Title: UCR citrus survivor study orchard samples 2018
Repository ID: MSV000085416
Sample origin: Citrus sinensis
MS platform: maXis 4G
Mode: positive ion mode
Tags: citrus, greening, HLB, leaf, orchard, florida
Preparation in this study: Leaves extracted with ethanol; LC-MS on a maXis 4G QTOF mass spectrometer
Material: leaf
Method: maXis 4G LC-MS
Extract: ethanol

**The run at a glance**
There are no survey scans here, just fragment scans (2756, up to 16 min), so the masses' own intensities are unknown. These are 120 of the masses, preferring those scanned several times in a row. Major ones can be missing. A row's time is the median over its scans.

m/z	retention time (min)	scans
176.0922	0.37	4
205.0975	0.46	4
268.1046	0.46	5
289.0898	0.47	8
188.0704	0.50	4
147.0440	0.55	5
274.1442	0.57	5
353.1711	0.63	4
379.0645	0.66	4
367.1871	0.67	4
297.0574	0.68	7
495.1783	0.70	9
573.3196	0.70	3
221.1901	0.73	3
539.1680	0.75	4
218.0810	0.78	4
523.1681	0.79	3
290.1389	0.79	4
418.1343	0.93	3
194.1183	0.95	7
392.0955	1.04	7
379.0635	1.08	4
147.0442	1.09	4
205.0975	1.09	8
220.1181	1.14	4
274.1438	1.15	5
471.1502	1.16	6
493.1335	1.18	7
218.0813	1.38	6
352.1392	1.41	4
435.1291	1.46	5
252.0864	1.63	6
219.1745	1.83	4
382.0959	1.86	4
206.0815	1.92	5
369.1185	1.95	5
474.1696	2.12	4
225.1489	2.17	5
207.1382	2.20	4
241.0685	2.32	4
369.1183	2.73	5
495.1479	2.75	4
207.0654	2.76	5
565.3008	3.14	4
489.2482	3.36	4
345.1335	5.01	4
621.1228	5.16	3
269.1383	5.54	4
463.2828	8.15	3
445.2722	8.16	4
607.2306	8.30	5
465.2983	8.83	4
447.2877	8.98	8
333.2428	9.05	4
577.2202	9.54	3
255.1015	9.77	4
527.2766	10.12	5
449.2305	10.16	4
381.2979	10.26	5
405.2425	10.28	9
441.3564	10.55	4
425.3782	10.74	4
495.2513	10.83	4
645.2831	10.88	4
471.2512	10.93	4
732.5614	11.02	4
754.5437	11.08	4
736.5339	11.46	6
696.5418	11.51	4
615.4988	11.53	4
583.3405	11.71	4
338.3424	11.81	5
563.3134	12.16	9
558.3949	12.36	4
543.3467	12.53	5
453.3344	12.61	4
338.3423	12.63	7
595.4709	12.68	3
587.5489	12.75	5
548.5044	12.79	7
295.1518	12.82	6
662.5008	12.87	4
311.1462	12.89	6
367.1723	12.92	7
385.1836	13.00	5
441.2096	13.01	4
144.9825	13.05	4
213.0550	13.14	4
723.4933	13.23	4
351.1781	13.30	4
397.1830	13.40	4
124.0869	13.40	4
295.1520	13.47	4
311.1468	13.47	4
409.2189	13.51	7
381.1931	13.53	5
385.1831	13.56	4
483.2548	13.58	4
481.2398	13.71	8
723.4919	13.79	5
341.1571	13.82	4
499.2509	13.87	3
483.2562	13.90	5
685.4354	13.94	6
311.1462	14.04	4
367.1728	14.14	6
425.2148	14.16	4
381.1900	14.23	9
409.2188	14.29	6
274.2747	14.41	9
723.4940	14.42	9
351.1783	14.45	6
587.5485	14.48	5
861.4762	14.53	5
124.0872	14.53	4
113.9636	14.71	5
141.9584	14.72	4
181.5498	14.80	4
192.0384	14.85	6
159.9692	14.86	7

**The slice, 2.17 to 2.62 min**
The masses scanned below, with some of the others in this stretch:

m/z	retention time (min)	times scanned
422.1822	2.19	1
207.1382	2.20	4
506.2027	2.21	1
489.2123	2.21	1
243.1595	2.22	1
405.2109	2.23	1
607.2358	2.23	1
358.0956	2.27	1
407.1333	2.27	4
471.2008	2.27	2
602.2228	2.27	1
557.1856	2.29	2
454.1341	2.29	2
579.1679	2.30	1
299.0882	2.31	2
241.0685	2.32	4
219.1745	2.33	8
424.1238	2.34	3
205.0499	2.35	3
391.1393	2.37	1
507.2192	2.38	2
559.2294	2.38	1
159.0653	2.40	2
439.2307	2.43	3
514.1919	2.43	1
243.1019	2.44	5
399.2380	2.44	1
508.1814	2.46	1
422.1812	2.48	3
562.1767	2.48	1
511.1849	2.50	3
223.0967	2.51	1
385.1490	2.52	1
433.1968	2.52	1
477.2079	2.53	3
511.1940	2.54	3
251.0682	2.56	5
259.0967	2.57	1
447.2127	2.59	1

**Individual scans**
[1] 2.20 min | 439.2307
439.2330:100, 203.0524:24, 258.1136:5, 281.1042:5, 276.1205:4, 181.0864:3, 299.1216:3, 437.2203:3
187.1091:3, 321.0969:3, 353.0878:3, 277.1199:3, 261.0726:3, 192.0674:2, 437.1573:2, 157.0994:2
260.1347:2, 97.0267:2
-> Best ion formula, uncertain: C21H36NaO8+. Confidence 0.87.
Assigned peaks:
  439.2330 C21H36NaO8+ precursor
  203.0524 C6H12NaO6+
  187.1091 C11H16NaO+
  181.0864 C10H13O3+
  97.0267 C3H6NaO2+

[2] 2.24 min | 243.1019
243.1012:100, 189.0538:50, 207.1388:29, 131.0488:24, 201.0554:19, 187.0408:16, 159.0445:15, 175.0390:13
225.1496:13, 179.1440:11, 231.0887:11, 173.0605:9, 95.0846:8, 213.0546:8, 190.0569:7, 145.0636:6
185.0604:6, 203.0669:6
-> Composition C15H15O3+; not identified further. This scan alone may not settle the call. Confidence 0.98.
Assigned peaks:
  243.1012 C15H15O3+ precursor
  213.0546 C13H9O3+
  201.0554 C12H9O3+
  189.0538 C11H9O3+
  185.0604 C12H9O2+
  175.0390 C10H7O3+
  173.0605 C11H9O2+
  159.0445 C10H7O2+
  131.0488 C9H7O+
  95.0846 C7H11+
Possible structures (probability):
  Auraptenol, C=C(C)C(O)Cc1c(OC)ccc2ccc(=O)oc12 as [M+H-H2O]+: 0.18
  Meranzin, COc1ccc2ccc(=O)oc2c1CC(O)C(C)(C)O as [M+H-2H2O]+: 0.05
  something else: 0.77

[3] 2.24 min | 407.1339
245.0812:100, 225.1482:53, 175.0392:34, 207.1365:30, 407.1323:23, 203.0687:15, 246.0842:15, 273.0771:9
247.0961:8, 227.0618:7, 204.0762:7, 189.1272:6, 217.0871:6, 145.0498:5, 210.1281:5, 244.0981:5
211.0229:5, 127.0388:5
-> C20H23O9+; most likely C20H22O9 as [M+H]+. No structure assigned. Confidence 0.80.
Assigned peaks:
  407.1323 C20H23O9+ precursor
  273.0771 C15H13O5+
  247.0961 C14H15O4+
  245.0812 C14H13O4+
  217.0871 C13H13O3+
  211.0229 C9H7O6+
  189.1272 C13H17O+
  175.0392 C10H7O3+
  145.0498 C6H9O4+
  127.0388 C6H7O3+
Possible structures for C20H24O10 [M+H-H2O]+ (probability):
  Praeroside II, CC1(C)Oc2ccc3ccc(=O)oc3c2C(O)C1OC1OC(CO)C(O)C(O)C1O: 0.14
  something else: 0.86

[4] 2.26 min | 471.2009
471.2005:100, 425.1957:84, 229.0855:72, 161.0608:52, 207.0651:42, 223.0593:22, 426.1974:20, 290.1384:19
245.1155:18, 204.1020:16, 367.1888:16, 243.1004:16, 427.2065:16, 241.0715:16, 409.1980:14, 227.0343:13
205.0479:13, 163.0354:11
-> [M+H]+ of C26H30O8; best candidate, uncertain: Limonin, CC1(C)OC2CC(=O)OCC23C1CC(=O)C1(C)C3CCC2(C)C(c3ccoc3)OC(=O)C3OC321. Confidence 0.58. Class: Steroids and steroid derivatives.
Assigned peaks:
  471.2005 C26H31O8+ precursor
  425.1957 C25H29O6+
  367.1888 C23H27O4+
  243.1004 C15H15O3+
  241.0715 C11H13O6+
  229.0855 C14H13O3+
  227.0343 C13H7O4+
  223.0593 C11H11O5+
  207.0651 C11H11O4+
Possible structures for C26H30O8 [M+H]+ (probability):
  Limonin, CC1(C)OC2CC(=O)OCC23C1CC(=O)C1(C)C3CCC2(C)C(c3ccoc3)OC(=O)C3OC321: 0.58
  CC(C)(O)C1CC(=O)C2(C)C3C(CC4(C)C(c5ccoc5)OC(=O)C5OC542)OC(=O)C=CC13C: 0.06
  CC1(C)OC2CCC(=O)OC23C1CC(=O)C1(C)C3CCC2(C)C(c3ccoc3)OC(=O)C3OC321: 0.06
  CC1(C)OC2CC(=O)OCC23C1CC(=O)C1(C)C3CCC2(C)C(c3ccco3)OC(=O)C3OC321: 0.06
  CC1(O)CC2CC(=O)OCC23C1CC(=O)C1(C)C3CCC2(C)C(c3ccoc3)OC(=O)C3OC321: 0.05
  something else: 0.19

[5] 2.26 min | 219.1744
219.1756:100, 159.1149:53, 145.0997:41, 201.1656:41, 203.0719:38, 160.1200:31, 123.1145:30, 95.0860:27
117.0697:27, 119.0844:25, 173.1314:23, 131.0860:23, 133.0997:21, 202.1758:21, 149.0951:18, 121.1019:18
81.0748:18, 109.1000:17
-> Composition C15H23O+; not identified further. Some main peaks are unassigned, so the spectrum may be mixed.

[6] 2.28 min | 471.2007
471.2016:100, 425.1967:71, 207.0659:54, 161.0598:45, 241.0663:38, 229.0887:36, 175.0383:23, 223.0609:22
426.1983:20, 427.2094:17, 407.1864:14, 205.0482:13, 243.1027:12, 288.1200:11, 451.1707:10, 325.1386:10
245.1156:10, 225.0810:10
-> Tentatively Limonin, CC1(C)OC2CC(=O)OCC23C1CC(=O)C1(C)C3CCC2(C)C(c3ccoc3)OC(=O)C3OC321 or a related isomer (C26H30O8, [M+H]+). Confidence 0.67.
Assigned peaks:
  471.2016 C26H31O8+ precursor
  427.2094 C25H31O6+
  425.1967 C25H29O6+
  407.1864 C25H27O5+
  288.1200 C13H20O7+•
  243.1027 C15H15O3+
  223.0609 C11H11O5+
  207.0659 C11H11O4+
  175.0383 C10H7O3+
  161.0598 C10H9O2+
Possible structures for C26H30O8 [M+H]+ (probability):
  Limonin, CC1(C)OC2CC(=O)OCC23C1CC(=O)C1(C)C3CCC2(C)C(c3ccoc3)OC(=O)C3OC321: 0.23
  CC1(C)OC2CC(=O)OCC23C1C(=O)CC1(C)C3CCC2(C)C(c3ccoc3)OC(=O)C3OC321: 0.05
  something else: 0.72

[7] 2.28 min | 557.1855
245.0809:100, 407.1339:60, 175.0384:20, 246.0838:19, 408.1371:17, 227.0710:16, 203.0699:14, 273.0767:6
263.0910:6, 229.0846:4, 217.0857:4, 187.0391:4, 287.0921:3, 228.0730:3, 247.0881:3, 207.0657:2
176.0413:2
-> C25H33O14+; most likely C25H32O14 as [M+H]+. No structure assigned. Confidence 0.99. Class: Coumarins and derivatives.
Assigned peaks:
  407.1339 C20H23O9+
  273.0767 C15H13O5+
  263.0910 C14H15O5+
  245.0809 C14H13O4+
  227.0710 C14H11O3+
  203.0699 C12H11O3+
  175.0384 C10H7O3+
Possible structures for C25H32O14 [M+H]+ (probability):
  CC1(C)Oc2ccc3ccc(=O)oc3c2C(OC2OCC(O)C(O)C2O)C1OC1OC(CO)C(O)C(O)C1O (in silico): 0.09
  CC1(C)Oc2ccc3ccc(=O)oc3c2C(O)C1OC1OC(COC2OCC(O)(CO)C2O)C(O)C(O)C1O: 0.07
  CC(C)(OC1OC(COC2OCC(O)(CO)C2O)C(O)C(O)C1O)C1Oc2ccc3ccc(=O)oc3c2C1O: 0.05
  something else: 0.79

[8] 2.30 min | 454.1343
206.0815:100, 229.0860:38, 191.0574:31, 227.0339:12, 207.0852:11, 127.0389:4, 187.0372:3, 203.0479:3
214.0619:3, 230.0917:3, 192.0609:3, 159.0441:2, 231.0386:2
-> Best ion formula, uncertain: C20H24NO11+. Confidence 0.81.
Assigned peaks:
  229.0860 C14H13O3+
  227.0339 C13H7O4+
  206.0815 C11H12NO3+
  191.0574 C10H9NO3+•

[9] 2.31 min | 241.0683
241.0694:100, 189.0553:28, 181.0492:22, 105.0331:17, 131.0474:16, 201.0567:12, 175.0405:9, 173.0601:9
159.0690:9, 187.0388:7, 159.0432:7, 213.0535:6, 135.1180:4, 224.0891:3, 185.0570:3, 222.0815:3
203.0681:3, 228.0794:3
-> Best ion formula, uncertain: C9H14NaO6+.

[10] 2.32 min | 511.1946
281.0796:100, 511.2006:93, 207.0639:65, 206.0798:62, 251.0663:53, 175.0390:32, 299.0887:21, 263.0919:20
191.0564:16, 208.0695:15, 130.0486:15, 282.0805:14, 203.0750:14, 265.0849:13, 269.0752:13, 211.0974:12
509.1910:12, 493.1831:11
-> Mass differences fit H2O to 493.1831. Formula candidates: C27H26F3N4O3+ 0.22. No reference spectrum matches.

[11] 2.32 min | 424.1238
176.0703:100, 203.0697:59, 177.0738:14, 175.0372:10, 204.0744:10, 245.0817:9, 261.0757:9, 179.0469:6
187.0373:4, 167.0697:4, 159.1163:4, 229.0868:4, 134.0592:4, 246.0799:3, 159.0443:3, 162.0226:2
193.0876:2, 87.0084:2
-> C19H22NO10+; most likely C19H21NO10 as [M+H]+. No structure assigned. Confidence 0.87.
Assigned peaks:
  261.0757 C14H13O5+
  245.0817 C14H13O4+
  203.0697 C12H11O3+
  176.0703 C10H10NO2+
Possible structures for C19H21NO10 [M+H]+ (probability):
  Cn1c(=O)cc(OC2OC(COC(=O)CC(=O)O)C(O)C(O)C2O)c2ccccc21 (in silico): 0.16
  something else: 0.84

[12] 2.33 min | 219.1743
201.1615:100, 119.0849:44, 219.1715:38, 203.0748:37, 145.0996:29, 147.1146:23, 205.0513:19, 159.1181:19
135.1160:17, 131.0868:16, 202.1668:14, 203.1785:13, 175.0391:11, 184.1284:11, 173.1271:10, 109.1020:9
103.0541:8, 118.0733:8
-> Composition C15H23O+; not identified further.

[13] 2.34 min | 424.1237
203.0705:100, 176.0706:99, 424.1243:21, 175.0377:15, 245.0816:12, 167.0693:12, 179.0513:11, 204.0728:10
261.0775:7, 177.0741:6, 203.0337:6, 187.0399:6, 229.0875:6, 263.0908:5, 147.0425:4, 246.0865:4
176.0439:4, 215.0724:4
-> C19H22NO10+; most likely C19H21NO10 as [M+H]+. No structure assigned. Confidence 0.86.
Assigned peaks:
  424.1243 C19H22NO10+ precursor
  263.0908 C14H15O5+
  245.0816 C14H13O4+
  203.0705 C12H11O3+
  203.0337 C11H7O4+
  187.0399 C11H7O3+
  176.0706 C10H10NO2+
  167.0693 C9H11O3+
Possible structures for C19H21NO10 [M+H]+ (probability):
  Cn1c(=O)cc(OC2OC(COC(=O)CC(=O)O)C(O)C(O)C2O)c2ccccc21 (in silico): 0.16
  something else: 0.84

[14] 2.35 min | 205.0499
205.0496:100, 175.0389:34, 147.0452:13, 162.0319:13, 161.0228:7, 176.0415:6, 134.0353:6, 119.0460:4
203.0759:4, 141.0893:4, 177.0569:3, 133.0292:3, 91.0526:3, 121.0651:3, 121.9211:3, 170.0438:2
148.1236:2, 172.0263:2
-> Composition C11H9O4+; not identified further. This scan alone may not settle the call. Confidence 0.97.
Assigned peaks:
  205.0496 C11H9O4+ precursor
  175.0389 C10H7O3+
  162.0319 C9H6O3+•
  161.0228 C9H5O3+
  134.0353 C8H6O2+•
  133.0292 C8H5O2+
  121.0651 C8H9O+

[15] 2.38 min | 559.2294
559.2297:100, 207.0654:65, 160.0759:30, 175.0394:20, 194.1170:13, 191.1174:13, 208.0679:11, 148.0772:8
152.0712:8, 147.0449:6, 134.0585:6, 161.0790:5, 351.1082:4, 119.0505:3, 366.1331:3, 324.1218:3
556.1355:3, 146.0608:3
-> C28H35N2O10+; most likely C28H34N2O10 as [M+H]+. No structure assigned. Confidence 0.78.
Assigned peaks:
  559.2297 C28H35N2O10+ precursor
  366.1331 C21H20NO5+
  351.1082 C17H19O8+
  324.1218 C19H18NO4+
  207.0654 C11H11O4+
  194.1170 C11H16NO2+
  191.1174 C11H15N2O+
  175.0394 C10H7O3+
  160.0759 C10H10NO+
  152.0712 C8H10NO2+
  147.0449 C9H7O2+
  146.0608 C9H8NO+
Possible structures for C28H34N2O10 [M+H]+ (probability):
  CNCCc1c[nH]c2ccc(OC3OC(COC(=O)C=Cc4cc(OC)c(O)c(OC)c4)C(O)C(O)C3O)cc12 (in silico): 0.16
  something else: 0.84

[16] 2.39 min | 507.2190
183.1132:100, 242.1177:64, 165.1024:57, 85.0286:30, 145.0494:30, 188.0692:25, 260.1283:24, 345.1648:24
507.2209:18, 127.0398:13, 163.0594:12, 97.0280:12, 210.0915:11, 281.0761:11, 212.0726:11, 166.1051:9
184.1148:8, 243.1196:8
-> C21H35N2O12+; most likely C21H34N2O12 as [M+H]+. No structure assigned. Confidence 0.72.
Assigned peaks:
  507.2209 C21H35N2O12+ precursor
  345.1648 C15H25N2O7+
  260.1283 C15H18NO3+
  242.1177 C15H16NO2+
  210.0915 C14H12NO+
  183.1132 C9H15N2O2+
  165.1024 C9H13N2O+
  163.0594 C6H11O5+
  145.0494 C6H9O4+
  127.0398 C6H7O3+
  97.0280 C5H5O2+
  85.0286 C4H5O2+

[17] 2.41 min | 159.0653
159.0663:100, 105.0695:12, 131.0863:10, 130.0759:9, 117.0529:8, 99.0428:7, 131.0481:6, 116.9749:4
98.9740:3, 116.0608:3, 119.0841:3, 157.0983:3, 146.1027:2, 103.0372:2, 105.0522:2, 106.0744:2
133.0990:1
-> Composition C7H11O4+; not identified further. This scan alone may not settle the call.

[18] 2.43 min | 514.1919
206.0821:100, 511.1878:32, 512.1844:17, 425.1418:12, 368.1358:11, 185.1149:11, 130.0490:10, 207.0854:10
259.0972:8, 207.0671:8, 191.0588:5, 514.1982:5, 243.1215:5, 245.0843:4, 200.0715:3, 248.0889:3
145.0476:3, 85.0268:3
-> C23H32NO12+; most likely C23H31NO12 as [M+H]+. No structure assigned. Confidence 0.91. Class: Quinolines and derivatives. This scan alone may not settle the call.
Assigned peaks:
  368.1358 C17H22NO8+
  259.0972 C15H15O4+
  243.1215 C12H19O5+
  206.0821 C11H12NO3+
  130.0490 C5H8NO3+
Possible structures for C23H31NO12 [M+H]+ (probability):
  COc1cc(=O)n(C)c2c(OC3OC(COC4OC(C)C(O)C(O)C4O)C(O)C(O)C3O)cccc12 (in silico): 0.13
  something else: 0.87

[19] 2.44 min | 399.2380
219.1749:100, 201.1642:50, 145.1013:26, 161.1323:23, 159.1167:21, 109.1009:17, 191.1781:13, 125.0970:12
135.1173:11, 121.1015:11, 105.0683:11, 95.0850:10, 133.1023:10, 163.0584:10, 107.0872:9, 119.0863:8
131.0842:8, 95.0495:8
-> C21H35O7+; most likely C21H34O7 as [M+H]+. No structure assigned. Confidence 0.82.
Assigned peaks:
  219.1749 C15H23O+
  201.1642 C15H21+
  161.1323 C12H17+
  159.1167 C12H15+
  145.1013 C11H13+
  135.1173 C10H15+
  125.0970 C8H13O+
  121.1015 C9H13+
  119.0863 C9H11+
  109.1009 C8H13+
  95.0850 C7H11+
  95.0495 C6H7O+

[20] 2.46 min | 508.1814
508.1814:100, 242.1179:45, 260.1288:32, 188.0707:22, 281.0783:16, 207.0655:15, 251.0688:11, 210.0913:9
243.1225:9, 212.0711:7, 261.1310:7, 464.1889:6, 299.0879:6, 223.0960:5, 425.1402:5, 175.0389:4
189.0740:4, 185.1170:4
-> C24H30NO11+; most likely C24H29NO11 as [M+H]+. No structure assigned. Confidence 0.88. Class: Quinolines and derivatives.
Assigned peaks:
  508.1814 C24H30NO11+ precursor
  260.1288 C15H18NO3+
  242.1179 C15H16NO2+
  223.0960 C12H15O4+
  212.0711 C13H10NO2+
  210.0913 C14H12NO+
  207.0655 C11H11O4+
  188.0707 C11H10NO2+
  185.1170 C10H17O3+
  175.0389 C10H7O3+

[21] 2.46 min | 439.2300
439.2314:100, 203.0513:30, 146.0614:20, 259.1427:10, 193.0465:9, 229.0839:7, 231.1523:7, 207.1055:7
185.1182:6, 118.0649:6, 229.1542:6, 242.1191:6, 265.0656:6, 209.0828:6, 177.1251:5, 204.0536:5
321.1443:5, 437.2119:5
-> Low-mass fragments fit 118.0649 C8H8N+. No formula scored well. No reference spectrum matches.

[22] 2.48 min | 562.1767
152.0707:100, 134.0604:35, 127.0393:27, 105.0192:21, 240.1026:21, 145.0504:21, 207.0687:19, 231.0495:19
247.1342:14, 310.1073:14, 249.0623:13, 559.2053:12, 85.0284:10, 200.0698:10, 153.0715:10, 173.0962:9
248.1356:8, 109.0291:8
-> C23H32NO15+; most likely C23H31NO15 as [M+H]+. No structure assigned. Confidence 0.88.
Assigned peaks:
  249.0623 C12H11NO5+•
  247.1342 C18H17N+•
  240.1026 C15H14NO2+
  231.0495 C9H11O7+
  207.0687 C14H9NO+•
  200.0698 C12H10NO2+
  173.0962 C12H13O+
  152.0707 C8H10NO2+
  145.0504 C6H9O4+
  134.0604 C8H8NO+
  127.0393 C6H7O3+
  109.0291 C6H5O2+
  105.0192 C3H5O4+
  85.0284 C4H5O2+

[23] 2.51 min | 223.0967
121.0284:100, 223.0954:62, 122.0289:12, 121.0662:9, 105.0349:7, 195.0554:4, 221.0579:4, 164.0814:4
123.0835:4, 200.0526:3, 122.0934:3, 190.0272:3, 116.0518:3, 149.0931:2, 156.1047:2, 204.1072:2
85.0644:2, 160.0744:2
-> C12H15O4+; most likely C12H14O4 as [M+H]+. No structure assigned. Confidence 0.83. Class: Benzene and substituted derivatives. This scan alone may not settle the call.
Assigned peaks:
  223.0954 C12H15O4+ precursor
  121.0284 C7H5O2+

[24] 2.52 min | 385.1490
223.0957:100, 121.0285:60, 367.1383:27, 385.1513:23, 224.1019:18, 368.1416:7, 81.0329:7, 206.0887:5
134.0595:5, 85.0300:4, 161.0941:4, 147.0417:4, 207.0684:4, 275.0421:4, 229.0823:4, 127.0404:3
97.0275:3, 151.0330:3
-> Best ion formula, uncertain: C18H25O9+. This scan alone may not settle the call. Confidence 0.90.
Assigned peaks:
  385.1513 C18H25O9+ precursor
  367.1383 C18H23O8+
  223.0957 C12H15O4+
  121.0285 C7H5O2+
  81.0329 C5H5O+

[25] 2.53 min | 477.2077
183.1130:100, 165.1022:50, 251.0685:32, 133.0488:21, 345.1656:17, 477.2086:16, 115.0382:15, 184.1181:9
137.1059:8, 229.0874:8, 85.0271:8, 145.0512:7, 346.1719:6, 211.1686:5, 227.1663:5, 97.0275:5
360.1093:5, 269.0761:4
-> Mass differences fit C5H8O4 to 345.1656. Low-mass fragments fit 115.0382 C5H7O3+. No formula scored well. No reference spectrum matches.

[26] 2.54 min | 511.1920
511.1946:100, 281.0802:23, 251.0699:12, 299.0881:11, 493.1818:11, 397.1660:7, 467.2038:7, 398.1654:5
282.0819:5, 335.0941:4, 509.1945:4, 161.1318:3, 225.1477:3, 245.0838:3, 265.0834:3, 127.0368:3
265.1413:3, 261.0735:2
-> Best ion formula, uncertain: C26H32NaO9+. This scan alone may not settle the call. Confidence 0.80.
Assigned peaks:
  511.1946 C26H32NaO9+ precursor
  493.1818 C26H30NaO8+
  467.2038 C25H32NaO7+
  397.1660 C23H25O6+
  299.0881 C15H16NaO5+
  281.0802 C17H13O4+
  265.1413 C13H22NaO4+
  265.0834 C15H14NaO3+
  261.0735 C12H14NaO5+
  251.0699 C16H11O3+
  225.1477 C13H21O3+
  161.1318 C12H17+
  127.0368 C4H8NaO3+
Possible structures for C26H32O9 [M+Na]+ (probability):
  Ichangin, CC(C)(O)C1CC(=O)C2(C)C(CCC3(C)C(c4ccoc4)OC(=O)C4OC432)C12COC(=O)CC2O: 0.21
  CC1(C)OC(=O)CC(O)C2(C)C1CC(=O)C1(C)C2C(O)CC2(C)C(c3ccoc3)OC(=O)C3OC321: 0.08
  something else: 0.71

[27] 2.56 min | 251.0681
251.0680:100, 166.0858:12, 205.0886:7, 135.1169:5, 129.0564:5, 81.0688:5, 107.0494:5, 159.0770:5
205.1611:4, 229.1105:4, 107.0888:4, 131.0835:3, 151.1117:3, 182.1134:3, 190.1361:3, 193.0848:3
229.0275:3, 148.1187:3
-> Low-mass fragments fit 107.0494 C7H7O+. No formula scored well. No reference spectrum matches.

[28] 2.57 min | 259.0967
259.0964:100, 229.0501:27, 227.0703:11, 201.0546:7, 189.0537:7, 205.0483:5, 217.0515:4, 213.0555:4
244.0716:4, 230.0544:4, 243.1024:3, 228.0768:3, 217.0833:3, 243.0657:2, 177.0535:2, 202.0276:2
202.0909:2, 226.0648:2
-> C15H15O4+; most likely C15H14O4 as [M+H]+. No structure assigned. Confidence 0.90. Class: Coumarins and derivatives.
Assigned peaks:
  259.0964 C15H15O4+ precursor
  243.0657 C14H11O4+
  229.0501 C13H9O4+
  227.0703 C14H11O3+
  213.0555 C13H9O3+
  201.0546 C12H9O3+
  189.0537 C11H9O3+
Possible structures for C15H14O4 [M+H]+ (probability):
  Xanthoxyletin, COc1c2c(cc3oc(=O)ccc13)OC(C)(C)C=C2: 0.24
  5-Methoxyseselin, COc1cc2c(c3oc(=O)ccc13)C=CC(C)(C)O2: 0.07
  something else: 0.69

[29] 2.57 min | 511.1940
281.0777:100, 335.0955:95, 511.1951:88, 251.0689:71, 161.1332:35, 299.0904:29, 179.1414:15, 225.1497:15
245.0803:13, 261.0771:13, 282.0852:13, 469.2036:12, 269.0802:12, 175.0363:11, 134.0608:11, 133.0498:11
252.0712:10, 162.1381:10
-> Best ion formula, uncertain: C26H32NaO9+. Confidence 0.81.
Assigned peaks:
  511.1951 C26H32NaO9+ precursor
  282.0852 C15H15NaO4+•
  281.0777 C15H14NaO4+
  269.0802 C16H13O4+
  261.0771 C14H13O5+
  251.0689 C14H12NaO3+
  245.0803 C14H13O4+
  225.1497 C13H21O3+
  179.1414 C10H20NaO+
  175.0363 C8H8NaO3+
  161.1332 C12H17+
  133.0498 C5H9O4+

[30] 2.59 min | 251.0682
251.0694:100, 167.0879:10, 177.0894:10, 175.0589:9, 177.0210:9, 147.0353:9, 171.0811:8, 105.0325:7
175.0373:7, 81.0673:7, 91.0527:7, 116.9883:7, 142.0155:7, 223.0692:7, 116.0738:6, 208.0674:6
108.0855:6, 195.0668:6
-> Composition C14H12NaO3+; not identified further. This ion alone may not settle the call.

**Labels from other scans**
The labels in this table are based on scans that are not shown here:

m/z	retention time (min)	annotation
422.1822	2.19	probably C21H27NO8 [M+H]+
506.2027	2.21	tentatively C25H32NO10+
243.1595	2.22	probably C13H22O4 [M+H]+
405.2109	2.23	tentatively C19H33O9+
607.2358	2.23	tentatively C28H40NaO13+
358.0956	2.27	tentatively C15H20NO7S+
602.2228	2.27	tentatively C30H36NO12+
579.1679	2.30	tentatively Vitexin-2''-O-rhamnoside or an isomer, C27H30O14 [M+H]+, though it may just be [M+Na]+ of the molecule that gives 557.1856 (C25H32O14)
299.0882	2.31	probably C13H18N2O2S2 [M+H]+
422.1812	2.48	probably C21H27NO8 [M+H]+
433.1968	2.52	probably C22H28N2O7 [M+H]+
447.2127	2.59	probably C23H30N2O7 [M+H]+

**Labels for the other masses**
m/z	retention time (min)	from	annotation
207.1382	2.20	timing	probably [M+H-2H2O]+ of the molecule that gives 243.1595 (C13H22O4)
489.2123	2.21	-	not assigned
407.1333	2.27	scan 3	probably C20H22O9 [M+H]+
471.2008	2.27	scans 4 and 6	tentatively Limonin, C26H30O8 [M+H]+
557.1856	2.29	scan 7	probably C25H32O14 [M+H]+
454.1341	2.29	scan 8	tentatively C20H24NO11+
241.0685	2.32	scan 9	tentatively C9H14NaO6+
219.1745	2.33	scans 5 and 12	probably C15H23O+ (the spectrum may be mixed)
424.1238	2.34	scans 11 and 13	probably C19H21NO10 [M+H]+
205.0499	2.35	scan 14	probably C11H9O4+
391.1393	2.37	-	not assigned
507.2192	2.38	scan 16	probably C21H34N2O12 [M+H]+
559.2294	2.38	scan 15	probably C28H34N2O10 [M+H]+
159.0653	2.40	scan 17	probably C7H11O4+
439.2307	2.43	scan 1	tentatively C21H36NaO8+
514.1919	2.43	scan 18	probably C23H31NO12 [M+H]+
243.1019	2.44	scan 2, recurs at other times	probably C15H15O3+ (perhaps background, or a peak's tail)
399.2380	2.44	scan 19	probably C21H34O7 [M+H]+
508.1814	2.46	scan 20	probably C24H29NO11 [M+H]+
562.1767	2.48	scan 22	probably C23H31NO15 [M+H]+
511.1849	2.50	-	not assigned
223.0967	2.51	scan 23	probably C12H14O4 [M+H]+
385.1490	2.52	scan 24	tentatively C18H25O9+
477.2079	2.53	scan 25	not assigned
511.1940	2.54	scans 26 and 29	tentatively C26H32NaO9+
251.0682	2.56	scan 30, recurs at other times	probably C14H12NaO3+ (perhaps background, or a peak's tail)
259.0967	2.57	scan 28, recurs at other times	probably C15H14O4 [M+H]+ (perhaps background, or a peak's tail)

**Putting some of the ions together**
- At 2.22 min, 2 masses probably come from one molecule, C13H22O4: 243.1595 [M+H]+ and 207.1382 [M+H-2H2O]+.